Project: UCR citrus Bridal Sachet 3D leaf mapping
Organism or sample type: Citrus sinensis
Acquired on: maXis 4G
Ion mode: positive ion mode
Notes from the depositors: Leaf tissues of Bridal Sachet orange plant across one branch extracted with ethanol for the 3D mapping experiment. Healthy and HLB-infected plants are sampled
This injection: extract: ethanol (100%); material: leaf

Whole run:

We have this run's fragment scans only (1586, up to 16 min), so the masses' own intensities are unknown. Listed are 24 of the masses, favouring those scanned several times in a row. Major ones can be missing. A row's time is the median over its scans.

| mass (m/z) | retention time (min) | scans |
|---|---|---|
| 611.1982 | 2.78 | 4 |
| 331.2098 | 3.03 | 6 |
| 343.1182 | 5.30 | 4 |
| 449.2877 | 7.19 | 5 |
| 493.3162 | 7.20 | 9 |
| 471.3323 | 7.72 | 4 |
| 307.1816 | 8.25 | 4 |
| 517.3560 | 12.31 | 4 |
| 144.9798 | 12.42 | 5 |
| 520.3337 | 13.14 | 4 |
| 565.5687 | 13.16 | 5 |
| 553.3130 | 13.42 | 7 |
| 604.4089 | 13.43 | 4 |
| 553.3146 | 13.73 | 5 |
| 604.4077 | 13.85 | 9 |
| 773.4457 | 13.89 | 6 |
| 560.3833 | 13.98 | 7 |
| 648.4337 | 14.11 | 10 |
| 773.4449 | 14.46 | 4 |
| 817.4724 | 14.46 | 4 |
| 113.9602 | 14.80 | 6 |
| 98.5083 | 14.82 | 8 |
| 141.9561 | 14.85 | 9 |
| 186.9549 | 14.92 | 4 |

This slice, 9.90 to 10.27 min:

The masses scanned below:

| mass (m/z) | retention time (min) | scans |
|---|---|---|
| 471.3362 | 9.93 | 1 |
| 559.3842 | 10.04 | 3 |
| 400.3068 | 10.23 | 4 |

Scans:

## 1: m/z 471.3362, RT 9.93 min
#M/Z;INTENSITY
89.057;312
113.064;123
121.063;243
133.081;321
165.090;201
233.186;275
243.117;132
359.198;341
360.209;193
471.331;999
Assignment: Tentative composition C26H47O7+. Another ion of the same compound would help confirm this. Much of the strong signal is not assigned to this ion.

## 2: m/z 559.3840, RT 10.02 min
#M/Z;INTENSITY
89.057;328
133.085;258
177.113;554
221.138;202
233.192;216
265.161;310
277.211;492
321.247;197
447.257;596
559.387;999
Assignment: Tentative composition C30H55O9+. A better scan would help confirm this.

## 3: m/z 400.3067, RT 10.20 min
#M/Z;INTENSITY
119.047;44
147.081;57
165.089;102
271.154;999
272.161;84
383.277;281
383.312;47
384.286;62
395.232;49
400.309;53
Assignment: Tentatively Triton X-45(n=4), CC(C)(C)CC(C)(C)c1ccc(OCCOCCOCCOCCO)cc1 (C22H38O5, [M+NH4]+). Likely class: Benzene and substituted derivatives.
Peaks:
- 147.081 C10H11O+
- 271.154 C14H23O5+
- 383.277 C22H39O5+
- 400.309 C22H42NO5+ precursor
Structure candidates for C22H38O5 [M+NH4]+, most likely first:
- Triton X-45(n=4), CC(C)(C)CC(C)(C)c1ccc(OCCOCCOCCOCCO)cc1, p=65%
- CCCCCC(C)(C)c1ccc(OCCOCCOCCOCCO)cc1, p=3%
- not listed, p=32%

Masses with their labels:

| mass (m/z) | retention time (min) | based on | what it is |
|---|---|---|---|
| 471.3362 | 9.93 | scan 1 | tentatively C26H47O7+ (the spectrum may be mixed) |
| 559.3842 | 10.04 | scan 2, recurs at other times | tentatively C30H55O9+ (perhaps background, or a peak's tail) |
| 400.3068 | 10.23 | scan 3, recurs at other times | tentatively Triton X-45(n=4), C22H38O5 [M+NH4]+, usually a lab contaminant (perhaps background, or a peak's tail) |